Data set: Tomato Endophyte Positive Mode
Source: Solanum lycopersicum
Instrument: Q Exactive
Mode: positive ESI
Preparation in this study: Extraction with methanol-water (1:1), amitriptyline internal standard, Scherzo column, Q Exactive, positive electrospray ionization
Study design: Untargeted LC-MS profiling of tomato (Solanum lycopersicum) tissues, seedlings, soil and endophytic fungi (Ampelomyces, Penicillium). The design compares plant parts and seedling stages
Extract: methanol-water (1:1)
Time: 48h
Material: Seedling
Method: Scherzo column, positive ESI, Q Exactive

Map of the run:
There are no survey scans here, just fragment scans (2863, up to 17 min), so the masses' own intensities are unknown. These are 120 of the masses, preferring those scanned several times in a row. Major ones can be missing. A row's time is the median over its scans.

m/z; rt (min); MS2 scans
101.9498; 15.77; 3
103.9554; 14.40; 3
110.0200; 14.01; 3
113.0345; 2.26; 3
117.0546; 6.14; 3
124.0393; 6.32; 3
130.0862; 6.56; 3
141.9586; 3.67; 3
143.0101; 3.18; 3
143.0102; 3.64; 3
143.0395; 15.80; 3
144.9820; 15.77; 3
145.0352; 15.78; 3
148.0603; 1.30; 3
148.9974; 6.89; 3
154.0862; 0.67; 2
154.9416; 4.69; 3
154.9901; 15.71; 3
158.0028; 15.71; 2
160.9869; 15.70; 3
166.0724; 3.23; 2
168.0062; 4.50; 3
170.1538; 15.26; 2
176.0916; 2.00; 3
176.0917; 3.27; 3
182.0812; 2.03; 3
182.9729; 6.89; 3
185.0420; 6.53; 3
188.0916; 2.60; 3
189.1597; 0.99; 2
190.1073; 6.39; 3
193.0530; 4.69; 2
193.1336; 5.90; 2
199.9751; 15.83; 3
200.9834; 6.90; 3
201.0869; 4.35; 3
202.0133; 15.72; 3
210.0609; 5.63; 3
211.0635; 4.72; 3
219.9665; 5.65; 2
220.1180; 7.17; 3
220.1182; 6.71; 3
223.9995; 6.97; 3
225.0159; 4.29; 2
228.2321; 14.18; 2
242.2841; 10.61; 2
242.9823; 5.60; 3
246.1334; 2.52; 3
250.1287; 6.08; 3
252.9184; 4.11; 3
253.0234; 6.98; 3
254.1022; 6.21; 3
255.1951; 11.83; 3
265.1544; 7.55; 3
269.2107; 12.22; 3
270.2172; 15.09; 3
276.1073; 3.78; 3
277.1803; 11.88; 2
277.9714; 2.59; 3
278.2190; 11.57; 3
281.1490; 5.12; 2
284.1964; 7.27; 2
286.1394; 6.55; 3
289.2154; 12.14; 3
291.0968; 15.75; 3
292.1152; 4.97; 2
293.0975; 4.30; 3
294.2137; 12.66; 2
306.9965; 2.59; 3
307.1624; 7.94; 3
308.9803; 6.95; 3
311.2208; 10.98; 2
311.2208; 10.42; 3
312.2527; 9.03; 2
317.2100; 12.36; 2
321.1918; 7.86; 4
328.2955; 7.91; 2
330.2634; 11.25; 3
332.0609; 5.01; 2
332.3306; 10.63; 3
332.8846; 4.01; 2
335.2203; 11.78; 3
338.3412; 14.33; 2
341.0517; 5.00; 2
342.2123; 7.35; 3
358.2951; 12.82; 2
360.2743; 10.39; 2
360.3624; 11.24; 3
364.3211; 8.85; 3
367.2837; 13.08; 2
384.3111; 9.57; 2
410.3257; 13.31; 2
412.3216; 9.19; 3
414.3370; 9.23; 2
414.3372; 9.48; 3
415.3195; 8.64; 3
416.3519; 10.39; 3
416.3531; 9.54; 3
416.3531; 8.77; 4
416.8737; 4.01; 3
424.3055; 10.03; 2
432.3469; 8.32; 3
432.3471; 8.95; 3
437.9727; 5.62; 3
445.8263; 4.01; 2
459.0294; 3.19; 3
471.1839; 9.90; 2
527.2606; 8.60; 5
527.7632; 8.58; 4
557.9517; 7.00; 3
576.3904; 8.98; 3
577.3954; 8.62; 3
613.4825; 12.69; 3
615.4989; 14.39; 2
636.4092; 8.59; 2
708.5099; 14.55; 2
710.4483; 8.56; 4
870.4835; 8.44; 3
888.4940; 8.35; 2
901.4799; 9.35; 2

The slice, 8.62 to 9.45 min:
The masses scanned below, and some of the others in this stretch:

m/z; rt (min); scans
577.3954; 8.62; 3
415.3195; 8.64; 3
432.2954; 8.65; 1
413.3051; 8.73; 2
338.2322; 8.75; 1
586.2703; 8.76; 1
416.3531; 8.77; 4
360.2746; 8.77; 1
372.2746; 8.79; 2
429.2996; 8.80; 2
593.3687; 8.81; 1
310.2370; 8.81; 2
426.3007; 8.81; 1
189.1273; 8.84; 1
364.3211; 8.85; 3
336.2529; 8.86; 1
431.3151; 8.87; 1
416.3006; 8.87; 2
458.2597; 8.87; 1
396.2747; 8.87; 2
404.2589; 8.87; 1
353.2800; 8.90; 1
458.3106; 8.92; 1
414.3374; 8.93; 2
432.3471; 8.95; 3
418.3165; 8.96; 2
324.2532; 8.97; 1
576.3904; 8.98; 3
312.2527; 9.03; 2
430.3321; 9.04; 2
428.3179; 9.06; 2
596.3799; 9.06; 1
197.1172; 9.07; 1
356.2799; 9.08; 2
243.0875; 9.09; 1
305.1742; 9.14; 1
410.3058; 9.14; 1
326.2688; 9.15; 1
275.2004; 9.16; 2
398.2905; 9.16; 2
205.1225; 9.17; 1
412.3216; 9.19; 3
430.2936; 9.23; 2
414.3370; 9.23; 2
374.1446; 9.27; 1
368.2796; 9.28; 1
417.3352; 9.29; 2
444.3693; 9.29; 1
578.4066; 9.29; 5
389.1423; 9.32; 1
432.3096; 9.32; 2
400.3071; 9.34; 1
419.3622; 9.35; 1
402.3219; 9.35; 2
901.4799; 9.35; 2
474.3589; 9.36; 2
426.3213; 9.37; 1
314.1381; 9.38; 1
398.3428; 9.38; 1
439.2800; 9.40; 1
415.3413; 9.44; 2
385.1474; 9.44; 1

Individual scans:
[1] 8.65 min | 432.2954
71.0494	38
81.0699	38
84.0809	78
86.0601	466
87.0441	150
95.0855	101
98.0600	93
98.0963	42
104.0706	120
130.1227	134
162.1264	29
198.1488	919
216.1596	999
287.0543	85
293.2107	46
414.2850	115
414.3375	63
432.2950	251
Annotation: Best ion formula, uncertain: C22H42NO7+.
Peaks:
m/z 84.0809 C5H10N+
m/z 86.0601 C4H8NO+
m/z 87.0441 C4H7O2+
m/z 95.0855 C7H11+
m/z 98.0600 C5H8NO+
m/z 98.0963 C6H12N+
m/z 104.0706 C4H10NO2+
m/z 130.1227 C7H16NO+
m/z 198.1488 C11H20NO2+
m/z 216.1596 C11H22NO3+
m/z 414.2850 C22H40NO6+ (H2O lost)
m/z 432.2950 C22H42NO7+ (precursor)

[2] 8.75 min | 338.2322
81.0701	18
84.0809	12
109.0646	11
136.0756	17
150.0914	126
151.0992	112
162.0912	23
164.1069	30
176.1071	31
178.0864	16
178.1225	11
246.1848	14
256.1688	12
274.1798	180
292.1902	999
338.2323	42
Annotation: Composition C19H32NO4+; not identified further.
Peaks:
m/z 150.0914 C9H12NO+
m/z 151.0992 C9H13NO+•
m/z 274.1798 C17H24NO2+
m/z 292.1902 C17H26NO3+ (C2H6O lost)
m/z 338.2323 C19H32NO4+ (precursor)

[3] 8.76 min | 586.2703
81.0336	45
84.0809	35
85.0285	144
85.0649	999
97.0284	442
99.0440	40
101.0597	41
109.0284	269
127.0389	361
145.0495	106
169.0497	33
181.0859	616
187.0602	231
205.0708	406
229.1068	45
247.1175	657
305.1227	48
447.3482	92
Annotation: Likely formula C24H40O15 ([M+NH4]+, ion C24H44NO15+).
Peaks:
m/z 81.0336 C5H5O+
m/z 85.0285 C4H5O2+
m/z 85.0649 C5H9O+
m/z 97.0284 C5H5O2+
m/z 101.0597 C5H9O2+
m/z 109.0284 C6H5O2+
m/z 127.0389 C6H7O3+
m/z 145.0495 C6H9O4+
m/z 181.0859 C10H13O3+
m/z 187.0602 C8H11O5+
m/z 205.0708 C8H13O6+
m/z 229.1068 C11H17O5+
m/z 247.1175 C11H19O6+
m/z 305.1227 C13H21O8+

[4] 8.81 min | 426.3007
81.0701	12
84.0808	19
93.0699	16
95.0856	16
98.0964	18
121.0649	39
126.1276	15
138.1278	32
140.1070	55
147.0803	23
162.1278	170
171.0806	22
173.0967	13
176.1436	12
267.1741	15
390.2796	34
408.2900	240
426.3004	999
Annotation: Composition C27H40NO3+; not identified further.
Peaks:
m/z 81.0701 C6H9+
m/z 84.0808 C5H10N+
m/z 93.0699 C7H9+
m/z 95.0856 C7H11+
m/z 98.0964 C6H12N+
m/z 121.0649 C8H9O+
m/z 126.1276 C8H16N+
m/z 138.1278 C9H16N+
m/z 140.1070 C8H14NO+
m/z 147.0803 C10H11O+
m/z 162.1278 C11H16N+
m/z 171.0806 C12H11O+
m/z 173.0967 C12H13O+
m/z 176.1436 C12H18N+
m/z 267.1741 C19H23O+
m/z 390.2796 C27H36NO+ (2 H2O lost)
m/z 408.2900 C27H38NO2+ (H2O lost)
m/z 426.3004 C27H40NO3+ (precursor)

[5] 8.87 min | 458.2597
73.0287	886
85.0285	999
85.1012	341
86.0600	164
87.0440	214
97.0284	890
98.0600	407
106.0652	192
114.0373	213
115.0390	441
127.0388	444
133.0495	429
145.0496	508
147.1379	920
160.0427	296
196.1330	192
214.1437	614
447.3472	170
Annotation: Composition C19H40NO11+; not identified further.
Peaks:
m/z 73.0287 C3H5O2+
m/z 85.0285 C4H5O2+
m/z 85.1012 C6H13+
m/z 87.0440 C4H7O2+
m/z 97.0284 C5H5O2+
m/z 115.0390 C5H7O3+
m/z 127.0388 C6H7O3+
m/z 133.0495 C5H9O4+
m/z 145.0496 C6H9O4+
m/z 147.1379 C8H19O2+
m/z 196.1330 C11H18NO2+
m/z 214.1437 C11H20NO3+

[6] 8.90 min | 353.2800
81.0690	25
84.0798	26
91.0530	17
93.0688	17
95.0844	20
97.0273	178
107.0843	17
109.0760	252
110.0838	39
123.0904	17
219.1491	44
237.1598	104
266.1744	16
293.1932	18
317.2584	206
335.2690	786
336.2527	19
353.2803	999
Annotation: Composition C20H37N2O3+; not identified further.
Peaks:
m/z 109.0760 C6H9N2+
m/z 237.1598 C13H21N2O2+
m/z 317.2584 C20H33N2O+ (2 H2O lost)
m/z 335.2690 C20H35N2O2+ (H2O lost)
m/z 353.2803 C20H37N2O3+ (precursor)

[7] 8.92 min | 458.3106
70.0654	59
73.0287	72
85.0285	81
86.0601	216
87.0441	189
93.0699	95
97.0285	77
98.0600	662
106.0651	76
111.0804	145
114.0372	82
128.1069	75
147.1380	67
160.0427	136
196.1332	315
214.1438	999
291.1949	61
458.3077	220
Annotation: Best ion formula, uncertain: C24H44NO7+.
Peaks:
m/z 70.0654 C4H8N+
m/z 73.0287 C3H5O2+
m/z 85.0285 C4H5O2+
m/z 86.0601 C4H8NO+
m/z 87.0441 C4H7O2+
m/z 93.0699 C7H9+
m/z 97.0285 C5H5O2+
m/z 98.0600 C5H8NO+
m/z 106.0651 C7H8N+
m/z 111.0804 C7H11O+
m/z 128.1069 C7H14NO+
m/z 147.1380 C8H19O2+
m/z 196.1332 C11H18NO2+
m/z 214.1438 C11H20NO3+
m/z 458.3077 C24H44NO7+ (precursor)

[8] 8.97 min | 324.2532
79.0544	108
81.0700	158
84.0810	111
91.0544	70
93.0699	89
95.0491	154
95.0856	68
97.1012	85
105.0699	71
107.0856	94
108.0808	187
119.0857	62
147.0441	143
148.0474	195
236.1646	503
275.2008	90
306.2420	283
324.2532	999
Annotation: Composition C19H34NO3+; not identified further.
Peaks:
m/z 79.0544 C6H7+
m/z 81.0700 C6H9+
m/z 84.0810 C5H10N+
m/z 91.0544 C7H7+
m/z 93.0699 C7H9+
m/z 95.0491 C6H7O+
m/z 95.0856 C7H11+
m/z 97.1012 C7H13+
m/z 105.0699 C8H9+
m/z 107.0856 C8H11+
m/z 108.0808 C7H10N+
m/z 119.0857 C9H11+
m/z 147.0441 C9H7O2+
m/z 236.1646 C14H22NO2+ (C5H12O lost)
m/z 275.2008 C18H27O2+
m/z 306.2420 C19H32NO2+ (H2O lost)
m/z 324.2532 C19H34NO3+ (precursor)

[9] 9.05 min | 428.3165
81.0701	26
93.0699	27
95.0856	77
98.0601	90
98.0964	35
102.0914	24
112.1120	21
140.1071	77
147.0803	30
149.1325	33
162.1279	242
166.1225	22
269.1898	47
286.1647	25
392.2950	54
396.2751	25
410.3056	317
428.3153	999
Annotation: Best ion formula, uncertain: C27H42NO3+.
Peaks:
m/z 81.0701 C6H9+
m/z 93.0699 C7H9+
m/z 95.0856 C7H11+
m/z 98.0601 C5H8NO+
m/z 98.0964 C6H12N+
m/z 102.0914 C5H12NO+
m/z 112.1120 C7H14N+
m/z 140.1071 C8H14NO+
m/z 147.0803 C10H11O+
m/z 149.1325 C11H17+
m/z 162.1279 C11H16N+
m/z 166.1225 C10H16NO+
m/z 269.1898 C19H25O+
m/z 392.2950 C27H38NO+ (2 H2O lost)
m/z 410.3056 C27H40NO2+ (H2O lost)
m/z 428.3153 C27H42NO3+ (precursor)

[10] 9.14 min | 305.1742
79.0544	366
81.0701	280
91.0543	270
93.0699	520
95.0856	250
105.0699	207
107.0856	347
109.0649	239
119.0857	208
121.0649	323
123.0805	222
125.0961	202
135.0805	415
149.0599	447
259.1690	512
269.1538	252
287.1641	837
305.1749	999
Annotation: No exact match. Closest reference: 12,15-dihydroxy-7-methyl-8-oxabicyclo[11.3.0]hexadeca-2,10-dien-9-one, CC1CCCC=CC2CC(O)CC2C(O)C=CC(=O)O1 ([M+H-H2O]+ 263.1642), shifted by +42.0106 (+C2H2O). Ion formula C18H25O4+. The formula is firmer than the structure.
Peaks:
m/z 79.0544 C6H7+
m/z 81.0701 C6H9+
m/z 91.0543 C7H7+
m/z 93.0699 C7H9+
m/z 95.0856 C7H11+
m/z 105.0699 C8H9+
m/z 107.0856 C8H11+
m/z 109.0649 C7H9O+
m/z 119.0857 C9H11+
m/z 121.0649 C8H9O+
m/z 123.0805 C8H11O+
m/z 125.0961 C8H13O+
m/z 135.0805 C9H11O+
m/z 149.0599 C9H9O2+
m/z 259.1690 C17H23O2+ (CH2O2 lost)
m/z 269.1538 C18H21O2+ (2 H2O lost)
m/z 287.1641 C18H23O3+ (H2O lost)
m/z 305.1749 C18H25O4+ (precursor)

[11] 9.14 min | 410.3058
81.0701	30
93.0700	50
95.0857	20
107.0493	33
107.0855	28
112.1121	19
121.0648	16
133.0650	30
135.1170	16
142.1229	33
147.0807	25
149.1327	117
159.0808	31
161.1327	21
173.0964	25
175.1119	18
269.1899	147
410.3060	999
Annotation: Formula only (level 4): ion C27H40NO2+; adduct uncertain.
Peaks:
m/z 81.0701 C6H9+
m/z 93.0700 C7H9+
m/z 95.0857 C7H11+
m/z 107.0493 C7H7O+
m/z 107.0855 C8H11+
m/z 112.1121 C7H14N+
m/z 121.0648 C8H9O+
m/z 133.0650 C9H9O+
m/z 135.1170 C10H15+
m/z 142.1229 C8H16NO+
m/z 147.0807 C10H11O+
m/z 149.1327 C11H17+
m/z 159.0808 C11H11O+
m/z 161.1327 C12H17+
m/z 173.0964 C12H13O+
m/z 175.1119 C12H15O+
m/z 269.1899 C19H25O+
m/z 410.3060 C27H40NO2+ (precursor)

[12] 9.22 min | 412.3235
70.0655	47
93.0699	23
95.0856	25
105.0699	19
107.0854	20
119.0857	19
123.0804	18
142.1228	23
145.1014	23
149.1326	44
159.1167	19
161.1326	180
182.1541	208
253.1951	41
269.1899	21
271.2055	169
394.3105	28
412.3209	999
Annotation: Composition C27H42NO2+; not identified further. Class: Steroids and steroid derivatives.
Peaks:
m/z 70.0655 C4H8N+
m/z 93.0699 C7H9+
m/z 95.0856 C7H11+
m/z 105.0699 C8H9+
m/z 107.0854 C8H11+
m/z 119.0857 C9H11+
m/z 123.0804 C8H11O+
m/z 142.1228 C8H16NO+
m/z 145.1014 C11H13+
m/z 149.1326 C11H17+
m/z 159.1167 C12H15+
m/z 161.1326 C12H17+
m/z 182.1541 C11H20NO+
m/z 253.1951 C19H25+
m/z 269.1899 C19H25O+
m/z 271.2055 C19H27O+
m/z 394.3105 C27H40NO+ (H2O lost)
m/z 412.3209 C27H42NO2+ (precursor)

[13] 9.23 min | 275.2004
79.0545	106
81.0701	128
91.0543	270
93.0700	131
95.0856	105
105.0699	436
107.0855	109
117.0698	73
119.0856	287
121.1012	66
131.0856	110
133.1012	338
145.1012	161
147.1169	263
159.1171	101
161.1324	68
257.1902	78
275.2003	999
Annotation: Composition C18H27O2+; not identified further. Class: Fatty Acyls.
Peaks:
m/z 79.0545 C6H7+
m/z 81.0701 C6H9+
m/z 91.0543 C7H7+
m/z 93.0700 C7H9+
m/z 95.0856 C7H11+
m/z 105.0699 C8H9+
m/z 107.0855 C8H11+
m/z 117.0698 C9H9+
m/z 119.0856 C9H11+
m/z 121.1012 C9H13+
m/z 131.0856 C10H11+
m/z 133.1012 C10H13+
m/z 145.1012 C11H13+
m/z 147.1169 C11H15+
m/z 159.1171 C12H15+
m/z 161.1324 C12H17+
m/z 257.1902 C18H25O+ (H2O lost)
m/z 275.2003 C18H27O2+ (precursor)

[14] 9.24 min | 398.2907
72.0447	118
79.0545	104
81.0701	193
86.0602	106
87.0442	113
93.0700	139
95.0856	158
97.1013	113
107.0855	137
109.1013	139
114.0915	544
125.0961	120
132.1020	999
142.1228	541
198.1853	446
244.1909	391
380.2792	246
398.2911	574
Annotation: Best ion formula, uncertain: C22H40NO5+.
Peaks:
m/z 72.0447 C3H6NO+
m/z 79.0545 C6H7+
m/z 81.0701 C6H9+
m/z 86.0602 C4H8NO+
m/z 87.0442 C4H7O2+
m/z 93.0700 C7H9+
m/z 95.0856 C7H11+
m/z 97.1013 C7H13+
m/z 107.0855 C8H11+
m/z 109.1013 C8H13+
m/z 114.0915 C6H12NO+
m/z 125.0961 C8H13O+
m/z 132.1020 C6H14NO2+
m/z 142.1228 C8H16NO+
m/z 198.1853 C12H24NO+
m/z 244.1909 C13H26NO3+
m/z 380.2792 C22H38NO4+ (H2O lost)
m/z 398.2911 C22H40NO5+ (precursor)

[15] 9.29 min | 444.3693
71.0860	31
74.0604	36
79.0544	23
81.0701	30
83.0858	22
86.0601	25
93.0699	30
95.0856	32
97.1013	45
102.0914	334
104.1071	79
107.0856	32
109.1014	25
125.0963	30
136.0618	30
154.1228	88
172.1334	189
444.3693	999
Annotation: Formula candidates: C25H50NO5+, score 0.69. Under C25H50NO5+: peaks explained: 172.1334 C9H18NO2+, 154.1228 C9H16NO+, 125.0963 C8H13O+, 109.1014 C8H13+, 107.0856 C8H11+, 97.1013 C7H13+, 95.0856 C7H11+, 93.0699 C7H9+, 83.0858 C6H11+, 81.0701 C6H9+, 79.0544 C6H7+, 71.0860 C5H11+.

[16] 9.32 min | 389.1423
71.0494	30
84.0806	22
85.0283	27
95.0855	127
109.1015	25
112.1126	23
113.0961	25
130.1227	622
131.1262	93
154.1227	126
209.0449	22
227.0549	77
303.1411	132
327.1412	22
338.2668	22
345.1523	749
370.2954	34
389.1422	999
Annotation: Likely formula C15H26O10 ([M+Na]+, ion C15H26NaO10+). Class: Fatty Acyls.
Peaks:
m/z 71.0494 C4H7O+
m/z 95.0855 C7H11+
m/z 303.1411 C12H24NaO7+ (C3H2O3 lost)
m/z 345.1523 C14H26NaO8+ (CO2 lost)
m/z 389.1422 C15H26NaO10+ (precursor)

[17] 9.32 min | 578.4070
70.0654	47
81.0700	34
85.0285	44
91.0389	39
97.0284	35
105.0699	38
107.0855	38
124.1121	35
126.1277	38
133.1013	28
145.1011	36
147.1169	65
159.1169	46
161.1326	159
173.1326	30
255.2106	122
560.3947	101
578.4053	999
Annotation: Likely formula C33H55NO7 ([M+H]+, ion C33H56NO7+). Class: Steroids and steroid derivatives.
Ranked candidates for C33H55NO7 [M+H]+:
CC1CCC2(NC1)OC1CC3C4CCC5CC(OC6OC(CO)C(O)C(O)C6O)CCC5(C)C4CCC3(C)C1C2C: 46%
none of these: 54%
Peaks:
m/z 70.0654 C4H8N+
m/z 81.0700 C6H9+
m/z 85.0285 C4H5O2+
m/z 91.0389 C3H7O3+
m/z 97.0284 C5H5O2+
m/z 105.0699 C8H9+
m/z 107.0855 C8H11+
m/z 124.1121 C8H14N+
m/z 126.1277 C8H16N+
m/z 133.1013 C10H13+
m/z 145.1011 C11H13+
m/z 147.1169 C11H15+
m/z 159.1169 C12H15+
m/z 161.1326 C12H17+
m/z 173.1326 C13H17+
m/z 255.2106 C19H27+
m/z 560.3947 C33H54NO6+ (H2O lost)
m/z 578.4053 C33H56NO7+ (precursor)

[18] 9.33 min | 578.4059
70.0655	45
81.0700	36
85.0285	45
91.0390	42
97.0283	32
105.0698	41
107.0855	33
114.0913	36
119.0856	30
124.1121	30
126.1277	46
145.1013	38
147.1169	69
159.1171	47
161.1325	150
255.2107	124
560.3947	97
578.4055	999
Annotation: Composition C33H56NO7+; not identified further. Class: Steroids and steroid derivatives.
Peaks:
m/z 70.0655 C4H8N+
m/z 81.0700 C6H9+
m/z 85.0285 C4H5O2+
m/z 91.0390 C3H7O3+
m/z 97.0283 C5H5O2+
m/z 105.0698 C8H9+
m/z 107.0855 C8H11+
m/z 114.0913 C6H12NO+
m/z 119.0856 C9H11+
m/z 124.1121 C8H14N+
m/z 126.1277 C8H16N+
m/z 145.1013 C11H13+
m/z 147.1169 C11H15+
m/z 159.1171 C12H15+
m/z 161.1325 C12H17+
m/z 255.2107 C19H27+
m/z 560.3947 C33H54NO6+ (H2O lost)
m/z 578.4055 C33H56NO7+ (precursor)

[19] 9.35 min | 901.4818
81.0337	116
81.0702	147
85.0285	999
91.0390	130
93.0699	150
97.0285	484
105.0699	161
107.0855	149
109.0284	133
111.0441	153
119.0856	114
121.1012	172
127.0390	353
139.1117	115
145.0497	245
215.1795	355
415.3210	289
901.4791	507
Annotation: Composition C45H73O18+; not identified further. Class: Steroids and steroid derivatives.
Peaks:
m/z 81.0337 C5H5O+
m/z 81.0702 C6H9+
m/z 85.0285 C4H5O2+
m/z 91.0390 C3H7O3+
m/z 93.0699 C7H9+
m/z 97.0285 C5H5O2+
m/z 105.0699 C8H9+
m/z 107.0855 C8H11+
m/z 109.0284 C6H5O2+
m/z 111.0441 C6H7O2+
m/z 119.0856 C9H11+
m/z 121.1012 C9H13+
m/z 127.0390 C6H7O3+
m/z 139.1117 C9H15O+
m/z 145.0497 C6H9O4+
m/z 215.1795 C16H23+
m/z 415.3210 C27H43O3+
m/z 901.4791 C45H73O18+ (precursor)

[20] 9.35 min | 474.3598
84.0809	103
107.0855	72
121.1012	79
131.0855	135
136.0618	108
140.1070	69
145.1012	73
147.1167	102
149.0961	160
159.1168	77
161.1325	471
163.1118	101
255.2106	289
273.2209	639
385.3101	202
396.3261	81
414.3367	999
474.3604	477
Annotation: Composition C29H48NO4+; not identified further. Class: Steroids and steroid derivatives.
Peaks:
m/z 84.0809 C5H10N+
m/z 107.0855 C8H11+
m/z 121.1012 C9H13+
m/z 131.0855 C10H11+
m/z 140.1070 C8H14NO+
m/z 145.1012 C11H13+
m/z 147.1167 C11H15+
m/z 149.0961 C10H13O+
m/z 159.1168 C12H15+
m/z 161.1325 C12H17+
m/z 163.1118 C11H15O+
m/z 255.2106 C19H27+
m/z 273.2209 C19H29O+
m/z 385.3101 C26H41O2+ (C3H7NO2 lost)
m/z 396.3261 C27H42NO+ (C2H6O3 lost)
m/z 414.3367 C27H44NO2+ (C2H4O2 lost)
m/z 474.3604 C29H48NO4+ (precursor)

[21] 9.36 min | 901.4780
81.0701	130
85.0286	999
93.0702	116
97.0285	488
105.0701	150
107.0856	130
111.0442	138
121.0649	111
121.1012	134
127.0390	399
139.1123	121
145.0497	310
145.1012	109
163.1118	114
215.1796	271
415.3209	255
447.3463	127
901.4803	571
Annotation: Composition C45H73O18+; not identified further. Class: Steroids and steroid derivatives.
Peaks:
m/z 81.0701 C6H9+
m/z 85.0286 C4H5O2+
m/z 93.0702 C7H9+
m/z 97.0285 C5H5O2+
m/z 105.0701 C8H9+
m/z 107.0856 C8H11+
m/z 111.0442 C6H7O2+
m/z 121.0649 C8H9O+
m/z 121.1012 C9H13+
m/z 127.0390 C6H7O3+
m/z 139.1123 C9H15O+
m/z 145.0497 C6H9O4+
m/z 145.1012 C11H13+
m/z 163.1118 C11H15O+
m/z 215.1796 C16H23+
m/z 415.3209 C27H43O3+
m/z 447.3463 C28H47O4+
m/z 901.4803 C45H73O18+ (precursor)

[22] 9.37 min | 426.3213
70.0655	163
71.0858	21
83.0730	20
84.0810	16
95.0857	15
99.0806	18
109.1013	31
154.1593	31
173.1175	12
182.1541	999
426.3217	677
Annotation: Best ion formula, uncertain: C24H44NO5+.
Peaks:
m/z 70.0655 C4H8N+
m/z 182.1541 C11H20NO+
m/z 426.3217 C24H44NO5+ (precursor)

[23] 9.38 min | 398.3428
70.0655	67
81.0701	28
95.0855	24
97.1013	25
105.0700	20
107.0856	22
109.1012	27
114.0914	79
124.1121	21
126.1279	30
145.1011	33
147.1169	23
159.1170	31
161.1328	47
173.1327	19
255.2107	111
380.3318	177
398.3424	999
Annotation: Composition C27H44NO+; not identified further. Class: Steroids and steroid derivatives.
Peaks:
m/z 70.0655 C4H8N+
m/z 81.0701 C6H9+
m/z 95.0855 C7H11+
m/z 97.1013 C7H13+
m/z 105.0700 C8H9+
m/z 107.0856 C8H11+
m/z 109.1012 C8H13+
m/z 114.0914 C6H12NO+
m/z 124.1121 C8H14N+
m/z 126.1279 C8H16N+
m/z 145.1011 C11H13+
m/z 147.1169 C11H15+
m/z 159.1170 C12H15+
m/z 161.1328 C12H17+
m/z 173.1327 C13H17+
m/z 255.2107 C19H27+
m/z 380.3318 C27H42N+ (H2O lost)
m/z 398.3424 C27H44NO+ (precursor)

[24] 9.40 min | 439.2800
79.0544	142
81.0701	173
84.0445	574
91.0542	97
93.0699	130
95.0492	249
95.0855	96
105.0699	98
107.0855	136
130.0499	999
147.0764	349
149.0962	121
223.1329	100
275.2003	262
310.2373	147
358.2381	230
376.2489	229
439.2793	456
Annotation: Likely formula C23H38N2O6 ([M+H]+, ion C23H39N2O6+). Class: Carboxylic acids and derivatives.
Peaks:
m/z 79.0544 C6H7+
m/z 81.0701 C6H9+
m/z 84.0445 C4H6NO+
m/z 91.0542 C7H7+
m/z 93.0699 C7H9+
m/z 95.0492 C6H7O+
m/z 95.0855 C7H11+
m/z 105.0699 C8H9+
m/z 107.0855 C8H11+
m/z 130.0499 C5H8NO3+
m/z 147.0764 C5H11N2O3+
m/z 149.0962 C10H13O+
m/z 223.1329 C13H19O3+
m/z 275.2003 C18H27O2+
m/z 310.2373 C18H32NO3+
m/z 358.2381 C22H32NO3+
m/z 376.2489 C22H34NO4+ (CH5NO2 lost)
m/z 439.2793 C23H39N2O6+ (precursor)

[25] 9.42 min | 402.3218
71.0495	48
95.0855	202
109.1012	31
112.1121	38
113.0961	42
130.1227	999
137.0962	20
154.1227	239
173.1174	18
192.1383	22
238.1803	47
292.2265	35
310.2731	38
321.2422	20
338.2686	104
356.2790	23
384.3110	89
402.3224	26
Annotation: Likely formula C22H43NO5 ([M+H]+, ion C22H44NO5+).
Peaks:
m/z 71.0495 C4H7O+
m/z 95.0855 C7H11+
m/z 113.0961 C7H13O+
m/z 130.1227 C7H16NO+
m/z 154.1227 C9H16NO+
m/z 338.2686 C20H36NO3+
m/z 384.3110 C22H42NO4+ (H2O lost)
m/z 402.3224 C22H44NO5+ (precursor)

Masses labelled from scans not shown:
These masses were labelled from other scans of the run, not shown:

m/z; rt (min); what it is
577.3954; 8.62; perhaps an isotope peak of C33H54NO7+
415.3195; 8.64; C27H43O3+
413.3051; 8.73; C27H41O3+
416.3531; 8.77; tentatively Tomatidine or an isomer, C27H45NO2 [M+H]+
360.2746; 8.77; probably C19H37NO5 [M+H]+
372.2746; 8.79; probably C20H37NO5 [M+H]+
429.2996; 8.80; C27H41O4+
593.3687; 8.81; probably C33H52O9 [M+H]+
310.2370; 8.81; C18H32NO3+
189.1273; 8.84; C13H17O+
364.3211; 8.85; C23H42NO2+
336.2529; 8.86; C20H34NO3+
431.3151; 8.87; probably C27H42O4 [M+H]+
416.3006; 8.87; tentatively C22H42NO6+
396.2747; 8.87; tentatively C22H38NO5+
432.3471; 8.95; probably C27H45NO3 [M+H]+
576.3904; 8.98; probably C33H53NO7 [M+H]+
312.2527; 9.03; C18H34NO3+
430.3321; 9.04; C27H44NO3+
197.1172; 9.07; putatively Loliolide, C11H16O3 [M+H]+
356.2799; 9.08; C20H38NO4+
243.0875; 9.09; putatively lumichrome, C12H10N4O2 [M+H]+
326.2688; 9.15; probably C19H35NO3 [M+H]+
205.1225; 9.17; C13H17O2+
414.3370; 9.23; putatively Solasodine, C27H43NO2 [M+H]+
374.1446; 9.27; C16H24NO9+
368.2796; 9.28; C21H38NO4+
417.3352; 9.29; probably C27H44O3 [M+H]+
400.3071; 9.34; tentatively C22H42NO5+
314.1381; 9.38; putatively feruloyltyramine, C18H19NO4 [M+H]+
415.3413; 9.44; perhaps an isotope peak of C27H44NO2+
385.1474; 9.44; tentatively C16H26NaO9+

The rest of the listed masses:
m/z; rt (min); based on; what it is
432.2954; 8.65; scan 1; tentatively C22H42NO7+
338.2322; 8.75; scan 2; C19H32NO4+
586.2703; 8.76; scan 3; probably C24H40O15 [M+NH4]+
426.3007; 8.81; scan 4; C27H40NO3+
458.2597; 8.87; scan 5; C19H40NO11+
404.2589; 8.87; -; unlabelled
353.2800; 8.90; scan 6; C20H37N2O3+
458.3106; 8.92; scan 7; tentatively C24H44NO7+
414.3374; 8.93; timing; probably [M+H-H2O]+ of the molecule that gives 432.3471 (C27H45NO3)
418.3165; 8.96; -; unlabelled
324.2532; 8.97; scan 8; C19H34NO3+
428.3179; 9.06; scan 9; tentatively C27H42NO3+
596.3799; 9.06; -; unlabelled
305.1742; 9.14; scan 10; C18H25O4+
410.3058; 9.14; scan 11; C27H40NO2+
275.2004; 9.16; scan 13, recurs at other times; C18H27O2+ (perhaps background, or a peak's tail)
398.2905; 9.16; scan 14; tentatively C22H40NO5+
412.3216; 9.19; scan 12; C27H42NO2+
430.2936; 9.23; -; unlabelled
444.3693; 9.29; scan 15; unlabelled
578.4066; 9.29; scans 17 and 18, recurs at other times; probably C33H55NO7 [M+H]+ (perhaps background, or a peak's tail)
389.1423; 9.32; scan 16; probably C15H26O10 [M+Na]+
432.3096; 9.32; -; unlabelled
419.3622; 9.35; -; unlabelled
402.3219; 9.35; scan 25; probably C22H43NO5 [M+H]+
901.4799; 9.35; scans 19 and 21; C45H73O18+
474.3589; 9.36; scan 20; C29H48NO4+
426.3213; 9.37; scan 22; tentatively C24H44NO5+
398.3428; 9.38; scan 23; C27H44NO+
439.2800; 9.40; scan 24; probably C23H38N2O6 [M+H]+

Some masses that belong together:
- At 8.95 min, 2 masses probably come from one molecule, C27H45NO3: 432.3471 [M+H]+ and 414.3374 [M+H-H2O]+.